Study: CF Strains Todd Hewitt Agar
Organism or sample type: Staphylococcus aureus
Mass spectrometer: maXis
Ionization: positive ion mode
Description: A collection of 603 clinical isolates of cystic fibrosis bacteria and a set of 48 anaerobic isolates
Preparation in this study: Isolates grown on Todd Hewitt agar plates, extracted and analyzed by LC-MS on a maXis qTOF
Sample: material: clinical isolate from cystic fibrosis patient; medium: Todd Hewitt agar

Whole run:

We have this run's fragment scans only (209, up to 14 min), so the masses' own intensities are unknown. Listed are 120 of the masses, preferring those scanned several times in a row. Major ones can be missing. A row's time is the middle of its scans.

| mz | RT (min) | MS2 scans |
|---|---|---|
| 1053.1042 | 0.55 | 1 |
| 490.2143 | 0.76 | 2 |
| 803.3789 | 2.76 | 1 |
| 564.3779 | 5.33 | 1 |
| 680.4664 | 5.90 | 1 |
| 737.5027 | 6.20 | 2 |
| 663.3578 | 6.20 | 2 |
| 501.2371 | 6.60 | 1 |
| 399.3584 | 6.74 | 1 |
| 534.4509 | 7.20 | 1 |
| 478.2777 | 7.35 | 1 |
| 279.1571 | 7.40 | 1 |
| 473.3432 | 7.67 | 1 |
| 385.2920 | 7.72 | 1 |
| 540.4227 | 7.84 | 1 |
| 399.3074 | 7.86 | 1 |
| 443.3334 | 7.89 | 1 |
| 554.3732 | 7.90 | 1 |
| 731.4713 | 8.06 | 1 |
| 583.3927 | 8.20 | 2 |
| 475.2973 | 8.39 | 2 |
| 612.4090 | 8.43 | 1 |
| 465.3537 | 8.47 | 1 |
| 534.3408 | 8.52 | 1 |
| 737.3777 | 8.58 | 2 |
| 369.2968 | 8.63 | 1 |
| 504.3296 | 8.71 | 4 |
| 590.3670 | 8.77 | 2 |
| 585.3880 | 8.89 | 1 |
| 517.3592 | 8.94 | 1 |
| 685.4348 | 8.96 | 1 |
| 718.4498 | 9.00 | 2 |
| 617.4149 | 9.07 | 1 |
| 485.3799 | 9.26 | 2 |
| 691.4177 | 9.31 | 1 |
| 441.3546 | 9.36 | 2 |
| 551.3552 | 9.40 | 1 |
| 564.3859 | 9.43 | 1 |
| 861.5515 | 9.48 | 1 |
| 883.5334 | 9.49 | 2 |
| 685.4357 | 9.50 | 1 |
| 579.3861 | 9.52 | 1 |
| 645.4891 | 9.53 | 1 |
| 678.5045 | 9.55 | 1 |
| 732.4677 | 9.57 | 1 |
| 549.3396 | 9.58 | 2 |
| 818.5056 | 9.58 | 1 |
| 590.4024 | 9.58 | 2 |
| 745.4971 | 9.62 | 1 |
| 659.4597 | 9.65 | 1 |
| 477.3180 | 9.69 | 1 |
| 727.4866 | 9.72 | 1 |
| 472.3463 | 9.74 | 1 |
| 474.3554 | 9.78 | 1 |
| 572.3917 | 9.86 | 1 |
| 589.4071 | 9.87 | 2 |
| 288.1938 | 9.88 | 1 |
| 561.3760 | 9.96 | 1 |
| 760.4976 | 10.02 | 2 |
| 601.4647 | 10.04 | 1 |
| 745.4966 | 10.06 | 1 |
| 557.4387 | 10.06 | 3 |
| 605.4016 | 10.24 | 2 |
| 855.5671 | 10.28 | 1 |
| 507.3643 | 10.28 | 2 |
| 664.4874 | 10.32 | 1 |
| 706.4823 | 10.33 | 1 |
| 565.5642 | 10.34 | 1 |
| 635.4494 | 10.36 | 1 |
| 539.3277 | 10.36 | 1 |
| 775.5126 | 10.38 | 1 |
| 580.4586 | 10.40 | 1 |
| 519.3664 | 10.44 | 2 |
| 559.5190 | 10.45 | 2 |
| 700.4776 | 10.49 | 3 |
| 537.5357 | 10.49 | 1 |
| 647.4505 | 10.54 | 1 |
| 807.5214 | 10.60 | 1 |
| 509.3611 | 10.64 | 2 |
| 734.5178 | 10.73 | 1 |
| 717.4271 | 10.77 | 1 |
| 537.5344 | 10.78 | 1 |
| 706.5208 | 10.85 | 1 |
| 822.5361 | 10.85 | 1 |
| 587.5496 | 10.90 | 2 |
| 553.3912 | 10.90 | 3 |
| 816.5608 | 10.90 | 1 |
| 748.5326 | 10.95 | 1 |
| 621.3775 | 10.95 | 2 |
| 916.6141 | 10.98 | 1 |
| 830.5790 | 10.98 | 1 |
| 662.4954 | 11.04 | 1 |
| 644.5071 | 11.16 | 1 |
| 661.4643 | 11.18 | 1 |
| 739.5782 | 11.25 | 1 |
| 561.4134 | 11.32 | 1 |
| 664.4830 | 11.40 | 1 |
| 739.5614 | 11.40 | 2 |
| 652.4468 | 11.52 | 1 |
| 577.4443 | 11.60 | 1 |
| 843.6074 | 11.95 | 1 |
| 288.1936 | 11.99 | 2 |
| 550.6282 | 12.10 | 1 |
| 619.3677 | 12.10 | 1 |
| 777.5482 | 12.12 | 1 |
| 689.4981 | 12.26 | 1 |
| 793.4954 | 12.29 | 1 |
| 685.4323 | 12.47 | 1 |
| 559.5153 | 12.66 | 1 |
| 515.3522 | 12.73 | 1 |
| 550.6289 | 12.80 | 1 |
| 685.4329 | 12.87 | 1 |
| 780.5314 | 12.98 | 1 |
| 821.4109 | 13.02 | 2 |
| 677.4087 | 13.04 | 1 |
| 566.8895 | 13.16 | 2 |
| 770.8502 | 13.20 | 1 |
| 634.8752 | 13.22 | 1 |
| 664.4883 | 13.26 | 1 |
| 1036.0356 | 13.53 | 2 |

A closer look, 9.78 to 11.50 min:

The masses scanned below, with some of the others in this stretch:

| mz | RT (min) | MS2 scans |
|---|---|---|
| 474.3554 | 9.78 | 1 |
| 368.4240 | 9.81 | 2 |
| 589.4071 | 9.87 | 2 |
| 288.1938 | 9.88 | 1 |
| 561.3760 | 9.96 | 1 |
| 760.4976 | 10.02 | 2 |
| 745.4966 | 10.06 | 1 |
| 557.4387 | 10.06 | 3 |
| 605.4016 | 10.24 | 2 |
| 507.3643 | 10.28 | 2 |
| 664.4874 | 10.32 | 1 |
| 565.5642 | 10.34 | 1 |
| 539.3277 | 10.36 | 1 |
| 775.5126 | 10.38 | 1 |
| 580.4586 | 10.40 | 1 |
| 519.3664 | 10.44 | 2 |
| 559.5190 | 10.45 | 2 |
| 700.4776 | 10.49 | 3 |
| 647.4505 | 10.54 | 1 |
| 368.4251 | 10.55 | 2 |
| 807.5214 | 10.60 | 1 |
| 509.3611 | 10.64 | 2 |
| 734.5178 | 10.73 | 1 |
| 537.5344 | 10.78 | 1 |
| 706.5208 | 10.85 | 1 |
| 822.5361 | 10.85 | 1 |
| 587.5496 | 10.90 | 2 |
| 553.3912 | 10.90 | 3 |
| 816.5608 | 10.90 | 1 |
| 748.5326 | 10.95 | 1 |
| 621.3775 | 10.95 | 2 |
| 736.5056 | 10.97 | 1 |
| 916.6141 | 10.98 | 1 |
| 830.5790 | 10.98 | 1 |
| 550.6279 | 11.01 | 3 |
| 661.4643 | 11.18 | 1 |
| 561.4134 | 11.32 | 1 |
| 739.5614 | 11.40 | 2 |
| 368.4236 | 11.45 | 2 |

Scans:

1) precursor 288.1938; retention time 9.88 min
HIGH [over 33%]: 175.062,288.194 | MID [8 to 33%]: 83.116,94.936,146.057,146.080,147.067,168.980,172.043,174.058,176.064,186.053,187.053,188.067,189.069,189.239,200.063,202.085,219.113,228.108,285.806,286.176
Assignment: The ion is C18H26NO2+. A better scan would help confirm this.

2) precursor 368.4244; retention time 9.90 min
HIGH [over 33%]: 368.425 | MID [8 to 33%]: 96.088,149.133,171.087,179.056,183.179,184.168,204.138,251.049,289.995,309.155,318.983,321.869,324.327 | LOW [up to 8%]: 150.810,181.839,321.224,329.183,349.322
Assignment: Ion formula probably C25H54N+. A better scan would help confirm this.

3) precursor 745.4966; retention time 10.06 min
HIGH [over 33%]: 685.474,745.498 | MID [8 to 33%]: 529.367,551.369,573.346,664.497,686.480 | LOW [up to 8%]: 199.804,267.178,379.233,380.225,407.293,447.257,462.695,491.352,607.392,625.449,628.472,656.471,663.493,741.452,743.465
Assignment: Ion formula probably C38H75NaO10P+.
Fragment ions:
  745.498 C38H75NaO10P+ precursor
  685.474 C36H71NaO8P+ (C2H4O2 lost)
  573.346 C28H55NaO8P+
  491.352 C26H52O6P+
  267.178 C12H27O6+

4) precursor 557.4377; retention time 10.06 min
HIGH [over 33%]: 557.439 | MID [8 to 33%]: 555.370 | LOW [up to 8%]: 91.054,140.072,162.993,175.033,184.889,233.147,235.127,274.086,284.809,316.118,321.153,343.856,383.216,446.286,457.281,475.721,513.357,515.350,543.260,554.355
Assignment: Fragments with one fitting formula: 91.054 C7H7+. Commonly read as 91.054 (benzyl or tropylium), though other structures fit. No confident formula. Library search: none.

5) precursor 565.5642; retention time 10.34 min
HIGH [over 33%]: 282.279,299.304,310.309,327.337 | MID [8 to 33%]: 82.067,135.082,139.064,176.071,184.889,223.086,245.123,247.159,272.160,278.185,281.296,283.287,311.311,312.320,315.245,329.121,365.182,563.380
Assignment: The ion is C36H73N2O2+. A better scan would help confirm this.

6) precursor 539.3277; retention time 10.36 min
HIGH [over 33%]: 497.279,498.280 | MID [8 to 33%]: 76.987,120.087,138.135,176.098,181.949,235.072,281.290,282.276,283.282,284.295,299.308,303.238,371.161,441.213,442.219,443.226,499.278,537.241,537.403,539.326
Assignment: The ion is C31H49NaO4P+. Another ion of the same compound would help confirm this. Much of the strong signal is not assigned to this ion.

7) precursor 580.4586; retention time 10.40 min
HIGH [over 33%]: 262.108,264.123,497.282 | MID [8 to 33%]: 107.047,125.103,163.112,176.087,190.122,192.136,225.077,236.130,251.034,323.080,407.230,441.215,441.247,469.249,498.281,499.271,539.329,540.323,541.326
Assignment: Ion formula probably C34H62NO6+. Another ion of the same compound would help confirm this. Much of the strong signal is not assigned to this ion.

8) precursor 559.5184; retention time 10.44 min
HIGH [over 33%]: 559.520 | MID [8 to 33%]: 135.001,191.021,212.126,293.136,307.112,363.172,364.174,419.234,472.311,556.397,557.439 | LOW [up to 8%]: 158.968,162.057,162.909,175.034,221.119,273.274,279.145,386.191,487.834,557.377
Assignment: Ion formula probably C34H68N2NaO2+. Another ion of the same compound would help confirm this.

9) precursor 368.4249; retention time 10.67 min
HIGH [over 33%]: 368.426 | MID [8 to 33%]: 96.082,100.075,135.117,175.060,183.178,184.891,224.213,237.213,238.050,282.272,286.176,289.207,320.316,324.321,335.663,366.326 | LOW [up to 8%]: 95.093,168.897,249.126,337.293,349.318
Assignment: Ion formula probably C25H54N+.

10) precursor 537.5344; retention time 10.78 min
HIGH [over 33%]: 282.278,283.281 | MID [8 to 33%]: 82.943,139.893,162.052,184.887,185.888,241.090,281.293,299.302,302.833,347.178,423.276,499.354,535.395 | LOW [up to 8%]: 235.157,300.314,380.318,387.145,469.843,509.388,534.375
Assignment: Ion C34H69N2O2+, likely [M+H]+ of C34H68N2O2; structure open. (p = 0.73).
Ranked candidates for C34H68N2O2 [M+H]+:
  20% N-[2-(hexadecanoylamino)ethyl]hexadecanamide, CCCCCCCCCCCCCCCC(=O)NCCNC(=O)CCCCCCCCCCCCCCC
  3% 2-hexyl-N-[2-(2-hexyldecanoylamino)ethyl]decanamide, CCCCCCCCC(CCCCCC)C(=O)NCCNC(=O)C(CCCCCC)CCCCCCCC
  77% none of these
Fragment ions:
  299.302 C18H39N2O+
  282.278 C18H36NO+
  281.293 C18H37N2+

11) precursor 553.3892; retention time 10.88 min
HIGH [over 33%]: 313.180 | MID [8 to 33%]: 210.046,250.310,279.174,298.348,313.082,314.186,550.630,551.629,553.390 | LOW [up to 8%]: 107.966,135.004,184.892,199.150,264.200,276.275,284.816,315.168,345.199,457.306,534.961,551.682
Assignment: [M+Na]+ of C33H54O5; a weak lead is vitamin e succinate, Cc1c(C)c2c(c(C)c1OC(=O)CCC(=O)O)CCC(C)(CCCC(C)CCCC(C)CCCC(C)C)O2 or something close to it. A better scan would help confirm this. (p = 0.53).
Fragment ions:
  553.390 C33H54NaO5+ precursor
  313.180 C20H25O3+
  279.174 C20H23O+
  135.004 C5H4NaO3+

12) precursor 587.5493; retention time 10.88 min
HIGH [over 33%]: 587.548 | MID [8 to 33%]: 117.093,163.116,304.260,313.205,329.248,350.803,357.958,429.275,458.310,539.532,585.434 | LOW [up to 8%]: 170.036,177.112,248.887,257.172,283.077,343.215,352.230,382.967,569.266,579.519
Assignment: Ion formula probably C36H72N2NaO2+. Another ion of the same compound would help confirm this.

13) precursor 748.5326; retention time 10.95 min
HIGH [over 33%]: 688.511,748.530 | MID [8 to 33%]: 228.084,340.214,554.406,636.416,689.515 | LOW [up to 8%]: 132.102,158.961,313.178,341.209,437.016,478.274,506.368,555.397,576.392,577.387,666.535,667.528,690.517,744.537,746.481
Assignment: Ion formula probably C41H75NNaO9+. Another ion of the same compound would help confirm this. (p = 0.64).
Fragment ions:
  748.530 C41H75NNaO9+ precursor
  555.397 C33H56NaO5+
  554.406 C31H56NO7+
  506.368 C26H52NO8+
  478.274 C24H41NNaO7+
  228.084 C8H15NNaO5+
  132.102 C6H14NO2+

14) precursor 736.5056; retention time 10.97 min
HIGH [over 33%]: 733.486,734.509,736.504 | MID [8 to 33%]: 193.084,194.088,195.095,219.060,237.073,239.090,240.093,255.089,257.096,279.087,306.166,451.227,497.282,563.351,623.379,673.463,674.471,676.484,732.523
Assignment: Losses from the precursor: C2H4O2 to 676.484. No confident formula. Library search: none.

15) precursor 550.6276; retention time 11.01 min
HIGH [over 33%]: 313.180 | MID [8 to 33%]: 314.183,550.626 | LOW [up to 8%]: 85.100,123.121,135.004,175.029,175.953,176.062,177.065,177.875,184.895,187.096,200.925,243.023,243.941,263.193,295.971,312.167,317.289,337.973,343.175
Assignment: Ion formula probably C38H80N+. Much of the strong signal is not assigned to this ion.

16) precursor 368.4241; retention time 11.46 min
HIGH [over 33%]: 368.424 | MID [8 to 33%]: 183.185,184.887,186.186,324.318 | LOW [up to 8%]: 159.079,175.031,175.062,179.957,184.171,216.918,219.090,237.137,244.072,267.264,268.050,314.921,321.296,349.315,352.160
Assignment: Ion formula probably C25H54N+. A better scan would help confirm this.

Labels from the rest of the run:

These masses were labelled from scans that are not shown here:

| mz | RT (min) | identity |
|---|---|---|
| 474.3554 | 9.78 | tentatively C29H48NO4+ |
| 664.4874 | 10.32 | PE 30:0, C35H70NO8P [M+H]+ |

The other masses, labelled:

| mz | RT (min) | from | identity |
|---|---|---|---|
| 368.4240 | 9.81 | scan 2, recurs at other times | tentatively C25H54N+ (perhaps background, or a peak's tail) |
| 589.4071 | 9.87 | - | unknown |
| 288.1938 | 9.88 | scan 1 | probably C18H26NO2+ |
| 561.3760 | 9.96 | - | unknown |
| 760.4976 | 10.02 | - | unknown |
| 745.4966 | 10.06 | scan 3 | tentatively C38H75NaO10P+ |
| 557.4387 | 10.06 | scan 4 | unknown |
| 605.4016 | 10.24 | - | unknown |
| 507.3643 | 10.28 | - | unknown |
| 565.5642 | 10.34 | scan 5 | probably C36H73N2O2+ |
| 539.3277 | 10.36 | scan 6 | probably C31H49NaO4P+ (the spectrum may be mixed) |
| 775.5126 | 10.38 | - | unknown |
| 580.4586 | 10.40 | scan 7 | tentatively C34H62NO6+ (the spectrum may be mixed) |
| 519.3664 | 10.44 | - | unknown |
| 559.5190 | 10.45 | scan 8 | tentatively C34H68N2NaO2+ |
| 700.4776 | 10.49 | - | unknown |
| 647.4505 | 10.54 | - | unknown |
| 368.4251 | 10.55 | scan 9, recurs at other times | tentatively C25H54N+ (perhaps background, or a peak's tail) |
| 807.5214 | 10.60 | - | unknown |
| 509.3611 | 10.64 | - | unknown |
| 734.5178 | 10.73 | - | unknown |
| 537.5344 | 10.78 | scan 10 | probably C34H68N2O2 [M+H]+ |
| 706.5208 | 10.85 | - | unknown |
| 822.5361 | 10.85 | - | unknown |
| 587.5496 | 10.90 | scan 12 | tentatively C36H72N2NaO2+ |
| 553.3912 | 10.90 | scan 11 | tentatively vitamin e succinate or an isomer, C33H54O5 [M+Na]+ |
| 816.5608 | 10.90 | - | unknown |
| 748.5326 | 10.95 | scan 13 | tentatively C41H75NNaO9+ |
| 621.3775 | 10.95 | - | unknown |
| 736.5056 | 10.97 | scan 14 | unknown |
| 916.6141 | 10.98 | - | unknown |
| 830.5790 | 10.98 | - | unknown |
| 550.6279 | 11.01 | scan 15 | tentatively C38H80N+ (the spectrum may be mixed) |
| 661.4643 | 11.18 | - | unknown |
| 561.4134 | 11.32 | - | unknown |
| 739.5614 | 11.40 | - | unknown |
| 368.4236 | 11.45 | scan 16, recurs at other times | tentatively C25H54N+ (perhaps background, or a peak's tail) |